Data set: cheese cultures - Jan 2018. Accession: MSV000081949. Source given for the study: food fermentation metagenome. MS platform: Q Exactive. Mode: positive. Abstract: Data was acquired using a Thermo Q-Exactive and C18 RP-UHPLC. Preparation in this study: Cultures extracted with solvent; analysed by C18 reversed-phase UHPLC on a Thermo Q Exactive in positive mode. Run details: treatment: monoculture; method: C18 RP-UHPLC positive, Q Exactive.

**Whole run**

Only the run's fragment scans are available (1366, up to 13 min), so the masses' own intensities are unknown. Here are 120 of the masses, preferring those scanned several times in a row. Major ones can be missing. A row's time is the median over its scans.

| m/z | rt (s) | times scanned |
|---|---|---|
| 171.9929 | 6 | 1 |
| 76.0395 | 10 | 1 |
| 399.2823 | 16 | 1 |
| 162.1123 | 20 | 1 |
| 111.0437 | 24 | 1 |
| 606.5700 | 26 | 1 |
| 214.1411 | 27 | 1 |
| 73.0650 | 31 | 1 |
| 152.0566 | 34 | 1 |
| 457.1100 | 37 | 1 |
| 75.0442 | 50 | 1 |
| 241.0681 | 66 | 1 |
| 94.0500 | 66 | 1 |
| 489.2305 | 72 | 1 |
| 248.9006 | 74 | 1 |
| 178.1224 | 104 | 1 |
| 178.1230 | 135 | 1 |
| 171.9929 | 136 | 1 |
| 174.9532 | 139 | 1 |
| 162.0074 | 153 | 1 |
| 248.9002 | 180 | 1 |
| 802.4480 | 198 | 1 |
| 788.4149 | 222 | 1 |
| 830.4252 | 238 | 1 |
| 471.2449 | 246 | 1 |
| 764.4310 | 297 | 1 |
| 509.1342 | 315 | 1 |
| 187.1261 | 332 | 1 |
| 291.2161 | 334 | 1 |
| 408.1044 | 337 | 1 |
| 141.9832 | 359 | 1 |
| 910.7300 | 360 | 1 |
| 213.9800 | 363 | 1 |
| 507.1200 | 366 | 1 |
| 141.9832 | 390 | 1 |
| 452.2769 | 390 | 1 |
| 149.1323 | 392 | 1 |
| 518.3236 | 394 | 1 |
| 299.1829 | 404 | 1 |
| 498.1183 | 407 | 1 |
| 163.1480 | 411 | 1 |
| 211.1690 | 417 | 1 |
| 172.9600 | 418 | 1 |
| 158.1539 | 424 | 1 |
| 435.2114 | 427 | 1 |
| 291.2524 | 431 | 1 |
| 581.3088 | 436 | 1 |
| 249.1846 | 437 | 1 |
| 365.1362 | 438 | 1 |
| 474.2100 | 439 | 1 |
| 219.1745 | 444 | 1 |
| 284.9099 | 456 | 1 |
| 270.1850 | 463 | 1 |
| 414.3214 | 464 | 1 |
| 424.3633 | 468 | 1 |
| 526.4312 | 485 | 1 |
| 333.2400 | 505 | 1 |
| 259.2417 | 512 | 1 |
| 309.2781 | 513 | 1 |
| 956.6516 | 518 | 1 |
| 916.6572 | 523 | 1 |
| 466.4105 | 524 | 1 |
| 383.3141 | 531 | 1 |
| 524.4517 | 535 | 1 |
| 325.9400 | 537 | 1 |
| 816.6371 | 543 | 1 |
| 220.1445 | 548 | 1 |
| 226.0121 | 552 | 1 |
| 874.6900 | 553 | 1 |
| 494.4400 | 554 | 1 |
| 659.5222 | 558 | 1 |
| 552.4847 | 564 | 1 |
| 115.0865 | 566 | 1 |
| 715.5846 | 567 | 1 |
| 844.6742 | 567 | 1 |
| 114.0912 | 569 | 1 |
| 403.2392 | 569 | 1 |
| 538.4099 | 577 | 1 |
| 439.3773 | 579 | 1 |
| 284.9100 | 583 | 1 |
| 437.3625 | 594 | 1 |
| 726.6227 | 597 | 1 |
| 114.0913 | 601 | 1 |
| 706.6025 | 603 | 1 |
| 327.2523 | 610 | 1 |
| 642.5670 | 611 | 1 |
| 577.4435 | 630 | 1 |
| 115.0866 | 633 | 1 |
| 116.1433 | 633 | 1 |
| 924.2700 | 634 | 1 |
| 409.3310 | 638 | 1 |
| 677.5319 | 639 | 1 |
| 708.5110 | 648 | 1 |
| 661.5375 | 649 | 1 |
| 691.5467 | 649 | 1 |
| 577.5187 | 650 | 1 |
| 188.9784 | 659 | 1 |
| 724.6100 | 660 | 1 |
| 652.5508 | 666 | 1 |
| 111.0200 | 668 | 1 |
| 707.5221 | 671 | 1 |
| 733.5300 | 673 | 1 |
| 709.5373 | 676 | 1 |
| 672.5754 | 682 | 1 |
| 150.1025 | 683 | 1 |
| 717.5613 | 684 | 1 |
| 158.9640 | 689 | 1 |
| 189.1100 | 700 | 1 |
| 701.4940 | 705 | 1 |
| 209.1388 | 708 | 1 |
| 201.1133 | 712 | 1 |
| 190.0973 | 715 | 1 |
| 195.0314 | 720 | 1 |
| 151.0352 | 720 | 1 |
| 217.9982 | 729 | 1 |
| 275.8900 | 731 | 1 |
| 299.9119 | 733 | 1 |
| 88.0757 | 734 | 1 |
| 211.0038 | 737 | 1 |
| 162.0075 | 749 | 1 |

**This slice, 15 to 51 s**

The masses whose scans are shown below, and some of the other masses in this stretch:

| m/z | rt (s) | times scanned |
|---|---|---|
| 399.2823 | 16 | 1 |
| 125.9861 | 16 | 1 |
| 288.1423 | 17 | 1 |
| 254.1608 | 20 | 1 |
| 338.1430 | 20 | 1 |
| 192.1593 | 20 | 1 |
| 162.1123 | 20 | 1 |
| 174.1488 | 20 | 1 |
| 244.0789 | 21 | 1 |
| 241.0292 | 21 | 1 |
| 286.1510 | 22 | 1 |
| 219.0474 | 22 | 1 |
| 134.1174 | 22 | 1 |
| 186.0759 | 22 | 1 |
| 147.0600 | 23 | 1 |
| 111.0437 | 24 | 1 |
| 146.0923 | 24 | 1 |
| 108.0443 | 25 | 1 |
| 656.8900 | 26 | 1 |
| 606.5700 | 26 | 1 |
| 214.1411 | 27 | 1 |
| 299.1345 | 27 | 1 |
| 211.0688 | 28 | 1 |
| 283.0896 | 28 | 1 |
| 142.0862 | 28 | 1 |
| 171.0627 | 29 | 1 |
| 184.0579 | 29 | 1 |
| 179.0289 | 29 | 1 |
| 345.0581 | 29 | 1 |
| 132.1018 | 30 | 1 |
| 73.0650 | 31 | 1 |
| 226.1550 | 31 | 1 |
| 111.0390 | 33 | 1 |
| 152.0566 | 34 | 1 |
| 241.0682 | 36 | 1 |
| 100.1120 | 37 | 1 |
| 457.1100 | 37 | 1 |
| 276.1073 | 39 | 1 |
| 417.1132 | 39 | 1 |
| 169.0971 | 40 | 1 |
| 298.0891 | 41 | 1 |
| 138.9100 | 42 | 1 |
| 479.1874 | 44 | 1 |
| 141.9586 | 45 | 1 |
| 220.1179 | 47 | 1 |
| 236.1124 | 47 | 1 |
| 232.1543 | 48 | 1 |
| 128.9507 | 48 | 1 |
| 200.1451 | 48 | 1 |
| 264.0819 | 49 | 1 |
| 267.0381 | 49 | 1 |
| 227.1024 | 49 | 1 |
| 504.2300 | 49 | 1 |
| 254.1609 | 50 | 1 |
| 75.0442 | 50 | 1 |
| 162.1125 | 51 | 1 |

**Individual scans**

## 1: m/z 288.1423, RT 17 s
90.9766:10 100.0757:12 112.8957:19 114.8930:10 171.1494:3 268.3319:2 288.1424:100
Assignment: Fragments with one fitting formula: 100.0757 C5H10NO+. No confident formula. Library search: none.

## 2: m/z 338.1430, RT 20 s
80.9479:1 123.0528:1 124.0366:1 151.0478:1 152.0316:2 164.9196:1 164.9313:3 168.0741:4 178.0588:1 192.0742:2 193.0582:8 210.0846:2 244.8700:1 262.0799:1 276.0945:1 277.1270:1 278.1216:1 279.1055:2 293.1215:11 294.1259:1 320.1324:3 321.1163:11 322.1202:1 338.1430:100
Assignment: Ion C12H21N5NaO5+, likely [M+Na]+ of C12H21N5O5; structure open. Confidence 0.99.
Ranked candidates for C12H21N5O5 [M+Na]+:
  N2-Acetyl-glutaminyl-glutamamide, CC(=O)NC(CCC(N)=O)C(=O)NC(CCC(N)=O)C(N)=O (54%)
  something else (46%)
Assigned peaks:
  m/z 338.1430 C12H21N5NaO5+ precursor
  m/z 321.1163 C12H18N4NaO5+ loss of NH3
  m/z 320.1324 C12H19N5NaO4+ loss of H2O
  m/z 293.1215 C11H18N4NaO4+ loss of CH3NO
  m/z 279.1055 C10H16N4NaO4+ loss of C2H5NO
  m/z 278.1216 C10H17N5NaO3+ loss of C2H4O2
  m/z 277.1270 C11H18N4NaO3+ loss of CH3NO2
  m/z 276.0945 C11H15N3NaO4+ loss of CH6N2O
  m/z 262.0799 C10H13N3NaO4+ loss of C2H8N2O
  m/z 210.0846 C7H13N3NaO3+ loss of C5H8N2O2
  m/z 193.0582 C7H10N2NaO3+ loss of C5H11N3O2
  m/z 192.0742 C7H11N3NaO2+ loss of C5H10N2O3
  m/z 178.0588 C6H9N3NaO2+ loss of C6H12N2O3
  m/z 168.0741 C5H11N3NaO2+ loss of C7H10N2O3
  m/z 152.0316 C5H7NNaO3+ loss of C7H14N4O2
  m/z 151.0478 C5H8N2NaO2+ loss of C7H13N3O3
  m/z 124.0366 C4H7NNaO2+
  m/z 123.0528 C4H8N2NaO+

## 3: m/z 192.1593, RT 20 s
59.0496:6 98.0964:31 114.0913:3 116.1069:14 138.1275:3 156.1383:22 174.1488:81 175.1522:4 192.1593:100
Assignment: [M+H]+ of Triisopropanolamine (C9H21NO3); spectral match. CC(O)CN(CC(C)O)CC(C)O.
Assigned peaks:
  m/z 192.1593 C9H22NO3+ precursor
  m/z 174.1488 C9H20NO2+ loss of H2O
  m/z 156.1383 C9H18NO+ loss of 2 H2O
  m/z 138.1275 C9H16N+ loss of 3 H2O
  m/z 116.1069 C6H14NO+ loss of C3H8O2
  m/z 114.0913 C6H12NO+
  m/z 98.0964 C6H12N+
  m/z 59.0496 C3H7O+ loss of C6H15NO2

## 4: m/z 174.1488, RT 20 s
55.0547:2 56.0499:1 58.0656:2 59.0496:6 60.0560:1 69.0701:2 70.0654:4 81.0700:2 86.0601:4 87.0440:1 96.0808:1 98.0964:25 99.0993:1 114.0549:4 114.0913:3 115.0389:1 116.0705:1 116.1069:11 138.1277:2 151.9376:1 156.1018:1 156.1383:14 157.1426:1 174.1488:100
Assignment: Comes out with scan 3, and together they fit one molecule, C9H21NO3, as [M+H]+ there and [M+H-H2O]+ here. That would make the ion C9H20NO2+.
Assigned peaks:
  m/z 174.1488 C9H20NO2+ precursor
  m/z 156.1383 C9H18NO+ loss of H2O
  m/z 138.1277 C9H16N+ loss of 2 H2O
  m/z 116.1069 C6H14NO+ loss of C3H6O
  m/z 114.0913 C6H12NO+ loss of C3H8O
  m/z 98.0964 C6H12N+ loss of C3H8O2
  m/z 96.0808 C6H10N+
  m/z 87.0440 C4H7O2+ loss of C5H13N
  m/z 86.0601 C4H8NO+ loss of C5H12O
  m/z 81.0700 C6H9+
  m/z 70.0654 C4H8N+ loss of C5H12O2
  m/z 69.0701 C5H9+ loss of C4H11NO2
  m/z 59.0496 C3H7O+ loss of C6H13NO
  m/z 58.0656 C3H8N+ loss of C6H12O2
  m/z 56.0499 C3H6N+ loss of C6H14O2
  m/z 55.0547 C4H7+ loss of C5H13NO2

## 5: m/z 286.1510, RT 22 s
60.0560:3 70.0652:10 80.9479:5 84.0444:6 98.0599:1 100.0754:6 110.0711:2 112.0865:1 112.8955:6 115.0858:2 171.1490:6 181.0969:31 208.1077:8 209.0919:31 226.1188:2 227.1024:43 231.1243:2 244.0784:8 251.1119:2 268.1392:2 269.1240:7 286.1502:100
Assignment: Ion C11H20N5O4+, likely [M+H]+ of C11H19N5O4; structure open. Confidence 0.95. Likely class: Carboxylic acids and derivatives.
Ranked candidates for C11H19N5O4 [M+H]+:
  cyclo(L-arginyl-glutamyl), N=C(N)NCCCC1NC(=O)C(CCC(=O)O)NC1=O (50%)
  NC(N)=NCCCC(NC(=O)C1CCC(=O)N1)C(=O)O (3%)
  something else (47%)
Assigned peaks:
  m/z 286.1502 C11H20N5O4+ precursor
  m/z 269.1240 C11H17N4O4+ loss of NH3
  m/z 268.1392 C11H18N5O3+ loss of H2O
  m/z 227.1024 C10H15N2O4+ loss of CH5N3
  m/z 226.1188 C10H16N3O3+ loss of CH4N2O
  m/z 209.0919 C10H13N2O3+ loss of CH7N3O
  m/z 208.1077 C10H14N3O2+ loss of CH6N2O2
  m/z 181.0969 C9H13N2O2+ loss of C2H7N3O2
  m/z 171.1490 C9H19N2O+ loss of C2HN3O3
  m/z 115.0858 C5H11N2O+ loss of C6H9N3O3
  m/z 110.0711 C5H8N3+ loss of C6H12N2O4
  m/z 100.0754 C5H10NO+ loss of C6H10N4O3
  m/z 84.0444 C4H6NO+
  m/z 70.0652 C4H8N+

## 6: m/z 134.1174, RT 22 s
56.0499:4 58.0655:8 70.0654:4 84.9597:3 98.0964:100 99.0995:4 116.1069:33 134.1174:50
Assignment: C6H15NO2, seen as [M+H]+. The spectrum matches Diisopropanolamine, CC(O)CNCC(C)O (MSI level 2).
Assigned peaks:
  m/z 134.1174 C6H16NO2+ precursor
  m/z 116.1069 C6H14NO+ loss of H2O
  m/z 98.0964 C6H12N+ loss of 2 H2O
  m/z 70.0654 C4H8N+
  m/z 58.0655 C3H8N+ loss of C3H8O2
  m/z 56.0499 C3H6N+

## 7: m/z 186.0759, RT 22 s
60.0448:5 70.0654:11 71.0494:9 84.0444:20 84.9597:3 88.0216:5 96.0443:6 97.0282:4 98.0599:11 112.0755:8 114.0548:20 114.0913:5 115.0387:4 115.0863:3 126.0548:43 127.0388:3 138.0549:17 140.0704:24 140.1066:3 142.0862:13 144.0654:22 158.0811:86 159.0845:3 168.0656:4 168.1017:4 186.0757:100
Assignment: The ion is C8H12NO4+. Confidence 1.00.
Assigned peaks:
  m/z 186.0757 C8H12NO4+ precursor
  m/z 168.0656 C8H10NO3+ loss of H2O
  m/z 158.0811 C7H12NO3+ loss of CO
  m/z 144.0654 C6H10NO3+ loss of C2H2O
  m/z 142.0862 C7H12NO2+ loss of CO2
  m/z 140.0704 C7H10NO2+ loss of CH2O2
  m/z 138.0549 C7H8NO2+ loss of CH4O2
  m/z 126.0548 C6H8NO2+ loss of C2H4O2
  m/z 115.0387 C5H7O3+ loss of C3H5NO
  m/z 114.0913 C6H12NO+ loss of C2O3
  m/z 114.0548 C5H8NO2+ loss of C3H4O2
  m/z 112.0755 C6H10NO+ loss of C2H2O3
  m/z 98.0599 C5H8NO+ loss of C3H4O3
  m/z 97.0282 C5H5O2+ loss of C3H7NO2
  m/z 96.0443 C5H6NO+ loss of C3H6O3
  m/z 84.0444 C4H6NO+ loss of C4H6O3
  m/z 71.0494 C4H7O+ loss of C4H5NO3
  m/z 70.0654 C4H8N+ loss of C4H4O4
  m/z 60.0448 C2H6NO+ loss of C6H6O3

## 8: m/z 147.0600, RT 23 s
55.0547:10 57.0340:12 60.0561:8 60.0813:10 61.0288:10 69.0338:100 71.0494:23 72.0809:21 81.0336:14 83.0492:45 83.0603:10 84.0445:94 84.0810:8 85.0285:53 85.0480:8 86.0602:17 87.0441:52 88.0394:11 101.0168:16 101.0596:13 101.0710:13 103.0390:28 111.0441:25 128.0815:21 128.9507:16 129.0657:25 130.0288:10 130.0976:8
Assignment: Fragments with one fitting formula: 101.0710 C4H9N2O+, 86.0602 C4H8NO+, 84.0810 C5H10N+, 84.0445 C4H6NO+, 83.0603 C4H7N2+, 83.0492 C5H7O+, 72.0809 C4H10N+, 71.0494 C4H7O+, 69.0338 C4H5O+, 60.0813 C3H10N+, 57.0340 C3H5O+, 55.0547 C4H7+. No confident formula. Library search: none.

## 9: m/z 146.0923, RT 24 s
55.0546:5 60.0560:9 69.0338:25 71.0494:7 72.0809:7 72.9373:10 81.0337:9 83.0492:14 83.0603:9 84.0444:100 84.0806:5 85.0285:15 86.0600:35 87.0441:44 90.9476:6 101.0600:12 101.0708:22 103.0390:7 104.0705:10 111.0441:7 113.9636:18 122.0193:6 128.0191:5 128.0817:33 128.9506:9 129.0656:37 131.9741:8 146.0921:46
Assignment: Ion C5H12N3O2+, likely [M+H]+ of C5H11N3O2; structure open. Confidence 0.96.
Assigned peaks:
  m/z 146.0921 C5H12N3O2+ precursor
  m/z 129.0656 C5H9N2O2+ loss of NH3
  m/z 128.0817 C5H10N3O+ loss of H2O
  m/z 104.0705 C4H10NO2+ loss of CH2N2
  m/z 101.0708 C4H9N2O+ loss of CH3NO
  m/z 87.0441 C4H7O2+ loss of CH5N3
  m/z 86.0600 C4H8NO+ loss of CH4N2O
  m/z 85.0285 C4H5O2+ loss of CH7N3
  m/z 84.0444 C4H6NO+ loss of CH6N2O
  m/z 83.0603 C4H7N2+ loss of CH5NO2
  m/z 72.0809 C4H10N+ loss of CH2N2O2
  m/z 71.0494 C4H7O+ loss of CH5N3O
  m/z 69.0338 C4H5O+ loss of CH7N3O
  m/z 55.0546 C4H7+ loss of CH5N3O2

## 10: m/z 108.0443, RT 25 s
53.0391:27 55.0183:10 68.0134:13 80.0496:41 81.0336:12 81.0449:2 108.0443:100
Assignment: Ion formula probably C6H6NO+. Confidence 0.86.
Assigned peaks:
  m/z 108.0443 C6H6NO+ precursor
  m/z 81.0336 C5H5O+ loss of HCN
  m/z 80.0496 C5H6N+ loss of CO
  m/z 68.0134 C3H2NO+ loss of C3H4
  m/z 55.0183 C3H3O+ loss of C3H3N
  m/z 53.0391 C4H5+ loss of C2HNO

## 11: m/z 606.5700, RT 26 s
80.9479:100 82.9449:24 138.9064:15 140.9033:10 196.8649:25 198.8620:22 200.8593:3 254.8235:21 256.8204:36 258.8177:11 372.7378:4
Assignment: Likely inorganic or metal-containing ion. Confidence 0.80.

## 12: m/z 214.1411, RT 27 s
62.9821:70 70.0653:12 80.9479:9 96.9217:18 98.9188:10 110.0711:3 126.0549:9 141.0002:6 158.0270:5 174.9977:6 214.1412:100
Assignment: Ion formula probably C9H21NNaO3+. This ion alone may not settle the call.

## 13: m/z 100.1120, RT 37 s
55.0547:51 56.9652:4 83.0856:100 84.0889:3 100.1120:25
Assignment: The ion is C6H14N+. Confidence 1.00. Likely class: Organonitrogen compounds.
Assigned peaks:
  m/z 100.1120 C6H14N+ precursor
  m/z 83.0856 C6H11+ loss of NH3
  m/z 55.0547 C4H7+ loss of C2H7N

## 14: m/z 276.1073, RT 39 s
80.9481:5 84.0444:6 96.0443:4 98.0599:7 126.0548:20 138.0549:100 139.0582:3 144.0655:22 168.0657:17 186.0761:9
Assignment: The ion is C11H18NO7+. Confidence 1.00. Likely class: Organooxygen compounds.
Assigned peaks:
  m/z 186.0761 C8H12NO4+ loss of C3H6O3
  m/z 168.0657 C8H10NO3+ loss of C3H8O4
  m/z 144.0655 C6H10NO3+ loss of C5H8O4
  m/z 138.0549 C7H8NO2+ loss of C4H10O5
  m/z 126.0548 C6H8NO2+ loss of C5H10O5
  m/z 98.0599 C5H8NO+ loss of C6H10O6
  m/z 96.0443 C5H6NO+ loss of C6H12O6
  m/z 84.0444 C4H6NO+ loss of C7H12O6

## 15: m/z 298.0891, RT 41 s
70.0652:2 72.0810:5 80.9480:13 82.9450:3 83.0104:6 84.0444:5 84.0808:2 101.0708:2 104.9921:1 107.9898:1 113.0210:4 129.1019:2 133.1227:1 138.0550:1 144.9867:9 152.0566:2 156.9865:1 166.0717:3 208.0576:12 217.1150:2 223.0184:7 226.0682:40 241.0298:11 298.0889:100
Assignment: Ion C11H17NNaO7+, likely [M+Na]+ of C11H17NO7; structure open. Confidence 0.93.
Ranked candidates for C11H17NO7 [M+Na]+:
  CC(O)=NC1C2OCC(O2)C(O)C1OC(C)C(=O)O (13%)
  CC(=O)NC1C2COC(O2)C(O)C1OC(C)C(=O)O (4%)
  something else (83%)
Assigned peaks:
  m/z 298.0889 C11H17NNaO7+ precursor
  m/z 226.0682 C8H13NNaO5+ loss of C3H4O2
  m/z 208.0576 C8H11NNaO4+ loss of C3H6O3
  m/z 166.0717 C5H12NO5+ loss of C6H5NaO2
  m/z 113.0210 C3H6NaO3+ loss of C8H11NO4
  m/z 84.0808 C5H10N+
  m/z 84.0444 C4H6NO+
  m/z 83.0104 C2H4NaO2+
  m/z 72.0810 C4H10N+
  m/z 70.0652 C4H8N+

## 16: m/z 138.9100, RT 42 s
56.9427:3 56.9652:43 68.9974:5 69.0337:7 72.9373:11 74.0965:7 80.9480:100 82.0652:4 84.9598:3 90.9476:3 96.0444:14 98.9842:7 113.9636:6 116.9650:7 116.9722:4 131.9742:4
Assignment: Likely inorganic or metal-containing ion. Confidence 0.80.

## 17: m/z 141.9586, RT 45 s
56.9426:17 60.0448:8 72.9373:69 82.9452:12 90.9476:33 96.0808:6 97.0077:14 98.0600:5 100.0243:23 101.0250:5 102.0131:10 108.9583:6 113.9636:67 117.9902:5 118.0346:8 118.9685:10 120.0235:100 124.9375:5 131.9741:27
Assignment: Likely inorganic or metal-containing ion. Confidence 0.80.

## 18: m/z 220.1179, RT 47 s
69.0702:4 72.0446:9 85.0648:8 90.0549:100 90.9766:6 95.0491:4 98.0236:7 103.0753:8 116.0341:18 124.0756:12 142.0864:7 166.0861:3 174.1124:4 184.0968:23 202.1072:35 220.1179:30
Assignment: Putatively pantothenic acid (C9H17NO5, [M+H]+): CC(C)(CO)C(O)C(=O)NCCC(=O)O.
Assigned peaks:
  m/z 220.1179 C9H18NO5+ precursor
  m/z 202.1072 C9H16NO4+ loss of H2O
  m/z 184.0968 C9H14NO3+ loss of 2 H2O
  m/z 174.1124 C8H16NO3+ loss of CH2O2
  m/z 166.0861 C9H12NO2+ loss of 3 H2O
  m/z 142.0864 C7H12NO2+ loss of C2H6O3
  m/z 124.0756 C7H10NO+
  m/z 116.0341 C4H6NO3+ from *C(=O)NCCC(=O)O
  m/z 103.0753 C5H11O2+ from *C(O)C(C)(C)CO
  m/z 98.0236 C4H4NO2+
  m/z 95.0491 C6H7O+
  m/z 90.0549 C3H8NO2+ loss of C6H10O3
  m/z 85.0648 C5H9O+ loss of C4H9NO4
  m/z 72.0446 C3H6NO+ loss of C6H12O4
  m/z 69.0702 C5H9+ loss of C4H9NO5

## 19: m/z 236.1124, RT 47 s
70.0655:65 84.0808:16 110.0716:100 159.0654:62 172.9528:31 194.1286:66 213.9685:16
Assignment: Ion formula probably C9H18NO6+. This ion alone may not settle the call. Confidence 0.82.
Assigned peaks:
  m/z 159.0654 C7H11O4+ loss of C2H7NO2

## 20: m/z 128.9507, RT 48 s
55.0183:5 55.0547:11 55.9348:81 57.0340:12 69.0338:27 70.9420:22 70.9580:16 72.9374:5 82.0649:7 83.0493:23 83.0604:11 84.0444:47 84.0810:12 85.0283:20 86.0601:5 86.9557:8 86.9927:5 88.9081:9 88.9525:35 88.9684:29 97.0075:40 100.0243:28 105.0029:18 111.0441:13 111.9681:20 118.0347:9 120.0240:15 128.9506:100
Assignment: Likely inorganic or metal-containing ion. Confidence 0.80.

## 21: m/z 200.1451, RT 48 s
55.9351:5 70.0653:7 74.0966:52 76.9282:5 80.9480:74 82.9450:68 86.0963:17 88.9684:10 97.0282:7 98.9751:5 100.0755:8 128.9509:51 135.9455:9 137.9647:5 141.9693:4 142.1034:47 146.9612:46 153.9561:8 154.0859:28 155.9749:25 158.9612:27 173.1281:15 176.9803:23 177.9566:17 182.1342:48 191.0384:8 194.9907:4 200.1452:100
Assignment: Neutral losses: H2O to 182.1342. Fragments with one fitting formula: 86.0963 C5H12N+, 74.0966 C4H12N+, 70.0653 C4H8N+. No confident formula. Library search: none.

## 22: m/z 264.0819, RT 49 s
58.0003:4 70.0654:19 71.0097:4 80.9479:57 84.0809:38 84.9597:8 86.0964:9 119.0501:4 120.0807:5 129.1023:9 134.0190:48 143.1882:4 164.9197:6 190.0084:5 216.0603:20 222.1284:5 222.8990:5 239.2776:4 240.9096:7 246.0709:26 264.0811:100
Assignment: Appears at about the same time as scan 18, and the two masses fit one molecule, C9H17NO5, as [M+H]+ there and [M+2Na-H]+ here. Without that clue: Neutral losses: H2O to 246.0709. Fragments with one fitting formula: 120.0807 C8H10N+, 84.0809 C5H10N+, 70.0654 C4H8N+. No confident formula. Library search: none.

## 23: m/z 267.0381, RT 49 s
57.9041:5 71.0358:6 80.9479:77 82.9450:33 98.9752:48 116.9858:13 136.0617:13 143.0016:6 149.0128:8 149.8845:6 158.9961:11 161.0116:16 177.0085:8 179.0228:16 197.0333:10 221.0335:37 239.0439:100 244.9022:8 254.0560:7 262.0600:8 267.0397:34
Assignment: Likely metal adduct ion. Confidence 0.69.

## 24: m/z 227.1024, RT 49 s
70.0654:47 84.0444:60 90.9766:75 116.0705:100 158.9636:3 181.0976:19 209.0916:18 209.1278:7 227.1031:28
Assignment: [M+H]+ of C10H14N2O4; probably PyroGlu-Pro, O=C1CCC(C(=O)N2CCCC2C(=O)O)N1 or a near isomer. Confidence 0.80. Likely class: Carboxylic acids and derivatives.
Ranked candidates:
  PyroGlu-Pro, O=C1CCC(C(=O)N2CCCC2C(=O)O)N1 as [M+H]+ (42%)
  Glu-Pro, NC(CCC(=O)O)C(=O)N1CCCC1C(=O)O as [M+H-H2O]+ (6%)
  something else (52%)
Assigned peaks:
  m/z 227.1031 C10H15N2O4+ precursor
  m/z 209.0916 C10H13N2O3+ loss of H2O
  m/z 181.0976 C9H13N2O2+ loss of CH2O2
  m/z 116.0705 C5H10NO2+ loss of C5H5NO2
  m/z 84.0444 C4H6NO+ loss of C6H9NO3
  m/z 70.0654 C4H8N+ loss of C6H7NO4

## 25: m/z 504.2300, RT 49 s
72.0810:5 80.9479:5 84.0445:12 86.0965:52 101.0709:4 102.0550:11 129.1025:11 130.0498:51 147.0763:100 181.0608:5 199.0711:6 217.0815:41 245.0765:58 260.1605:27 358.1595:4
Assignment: Ion C20H34N5O10+, likely [M+H]+ of C20H33N5O10; structure open. Confidence 1.00. Likely class: Polypeptides.
Ranked candidates for C20H33N5O10 [M+H]+:
  CC(C)CC(NC(=O)C(CCC(=O)O)NC(=O)C(N)CC(=O)O)C(=O)NC(CCC(N)=O)C(=O)O (in silico) (11%)
  CCC(C)C(NC(=O)C(CCC(=O)O)NC(=O)C(N)CC(=O)O)C(=O)NC(CCC(N)=O)C(=O)O (in silico) (3%)
  something else (86%)
Assigned peaks:
  m/z 260.1605 C11H22N3O4+
  m/z 245.0765 C9H13N2O6+
  m/z 217.0815 C8H13N2O5+
  m/z 199.0711 C8H11N2O4+
  m/z 181.0608 C8H9N2O3+
  m/z 147.0763 C5H11N2O3+
  m/z 130.0498 C5H8NO3+
  m/z 129.1025 C6H13N2O+
  m/z 102.0550 C4H8NO2+
  m/z 101.0709 C4H9N2O+
  m/z 86.0965 C5H12N+
  m/z 84.0445 C4H6NO+
  m/z 72.0810 C4H10N+

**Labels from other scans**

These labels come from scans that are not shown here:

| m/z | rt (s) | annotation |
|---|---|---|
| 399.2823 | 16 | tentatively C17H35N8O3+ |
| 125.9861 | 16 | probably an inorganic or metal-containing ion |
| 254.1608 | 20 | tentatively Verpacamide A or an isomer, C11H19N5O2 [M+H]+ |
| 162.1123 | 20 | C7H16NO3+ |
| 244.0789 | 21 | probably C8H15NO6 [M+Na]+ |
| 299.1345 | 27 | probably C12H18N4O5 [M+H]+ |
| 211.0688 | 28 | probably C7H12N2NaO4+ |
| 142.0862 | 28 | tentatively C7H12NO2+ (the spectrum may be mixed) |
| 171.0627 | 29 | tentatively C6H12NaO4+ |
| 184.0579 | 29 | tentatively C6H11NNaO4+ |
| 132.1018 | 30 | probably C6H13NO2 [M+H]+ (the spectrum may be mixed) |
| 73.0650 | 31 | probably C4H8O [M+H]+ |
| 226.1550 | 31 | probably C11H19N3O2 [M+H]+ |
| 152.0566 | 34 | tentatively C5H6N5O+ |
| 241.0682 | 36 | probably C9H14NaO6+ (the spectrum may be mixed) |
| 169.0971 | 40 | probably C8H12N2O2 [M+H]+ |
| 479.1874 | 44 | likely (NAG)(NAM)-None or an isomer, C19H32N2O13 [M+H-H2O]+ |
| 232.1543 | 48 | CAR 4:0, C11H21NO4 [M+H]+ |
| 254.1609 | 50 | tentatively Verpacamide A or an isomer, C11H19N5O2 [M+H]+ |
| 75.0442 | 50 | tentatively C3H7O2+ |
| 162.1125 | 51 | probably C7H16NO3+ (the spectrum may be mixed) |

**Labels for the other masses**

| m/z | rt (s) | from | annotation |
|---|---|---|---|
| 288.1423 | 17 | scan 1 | unknown |
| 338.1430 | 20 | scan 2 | probably C12H21N5O5 [M+Na]+ |
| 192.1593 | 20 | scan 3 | putatively Triisopropanolamine, C9H21NO3 [M+H]+, usually a lab contaminant |
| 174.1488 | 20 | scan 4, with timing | probably [M+H-H2O]+ of the molecule that gives 192.1593 (putatively Triisopropanolamine), usually a lab contaminant |
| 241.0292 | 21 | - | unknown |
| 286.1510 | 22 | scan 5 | probably C11H19N5O4 [M+H]+ |
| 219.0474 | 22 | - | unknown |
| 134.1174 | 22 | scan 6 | putatively Diisopropanolamine, C6H15NO2 [M+H]+, usually a lab contaminant |
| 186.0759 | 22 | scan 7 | C8H12NO4+ |
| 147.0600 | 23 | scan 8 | unknown |
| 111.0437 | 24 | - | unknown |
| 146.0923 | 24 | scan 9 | probably C5H11N3O2 [M+H]+ |
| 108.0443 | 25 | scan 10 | tentatively C6H6NO+ |
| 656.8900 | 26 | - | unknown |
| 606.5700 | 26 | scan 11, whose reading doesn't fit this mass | unknown |
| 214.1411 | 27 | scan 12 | tentatively C9H21NNaO3+ |
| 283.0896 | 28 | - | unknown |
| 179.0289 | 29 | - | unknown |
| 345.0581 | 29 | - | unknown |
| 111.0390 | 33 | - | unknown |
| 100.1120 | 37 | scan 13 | C6H14N+ |
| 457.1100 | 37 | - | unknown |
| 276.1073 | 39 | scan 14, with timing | probably [M+H]+ of the molecule that gives 298.0891 (C11H17NO7) |
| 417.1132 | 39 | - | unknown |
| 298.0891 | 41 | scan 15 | probably C11H17NO7 [M+Na]+ |
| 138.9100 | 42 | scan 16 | probably an inorganic or metal-containing ion |
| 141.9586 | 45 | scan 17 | probably an inorganic or metal-containing ion |
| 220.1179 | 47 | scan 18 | putatively pantothenic acid, C9H17NO5 [M+H]+ |
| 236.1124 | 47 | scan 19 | tentatively C9H18NO6+ |
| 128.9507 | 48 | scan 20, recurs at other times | probably an inorganic or metal-containing ion (perhaps background, or a peak's tail) |
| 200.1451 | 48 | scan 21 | unknown |
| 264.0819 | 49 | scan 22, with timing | probably [M+2Na-H]+ of the molecule that gives 220.1179 (putatively pantothenic acid) |
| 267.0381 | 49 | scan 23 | probably a metal adduct ion |
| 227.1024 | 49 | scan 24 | likely PyroGlu-Pro or an isomer, C10H14N2O4 [M+H]+ |
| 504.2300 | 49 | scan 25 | probably C20H33N5O10 [M+H]+ |

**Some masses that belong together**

- At 20 s, 2 masses probably come from one molecule, putatively Triisopropanolamine (C9H21NO3), usually a lab contaminant: 192.1593 [M+H]+ and 174.1488 [M+H-H2O]+.
- At 41 s, 2 masses probably come from one molecule, C11H17NO7: 298.0891 [M+Na]+ and 276.1073 [M+H]+.
- At 47 s, 2 masses probably come from one molecule, putatively pantothenic acid (C9H17NO5): 220.1179 [M+H]+ and 264.0819 [M+2Na-H]+.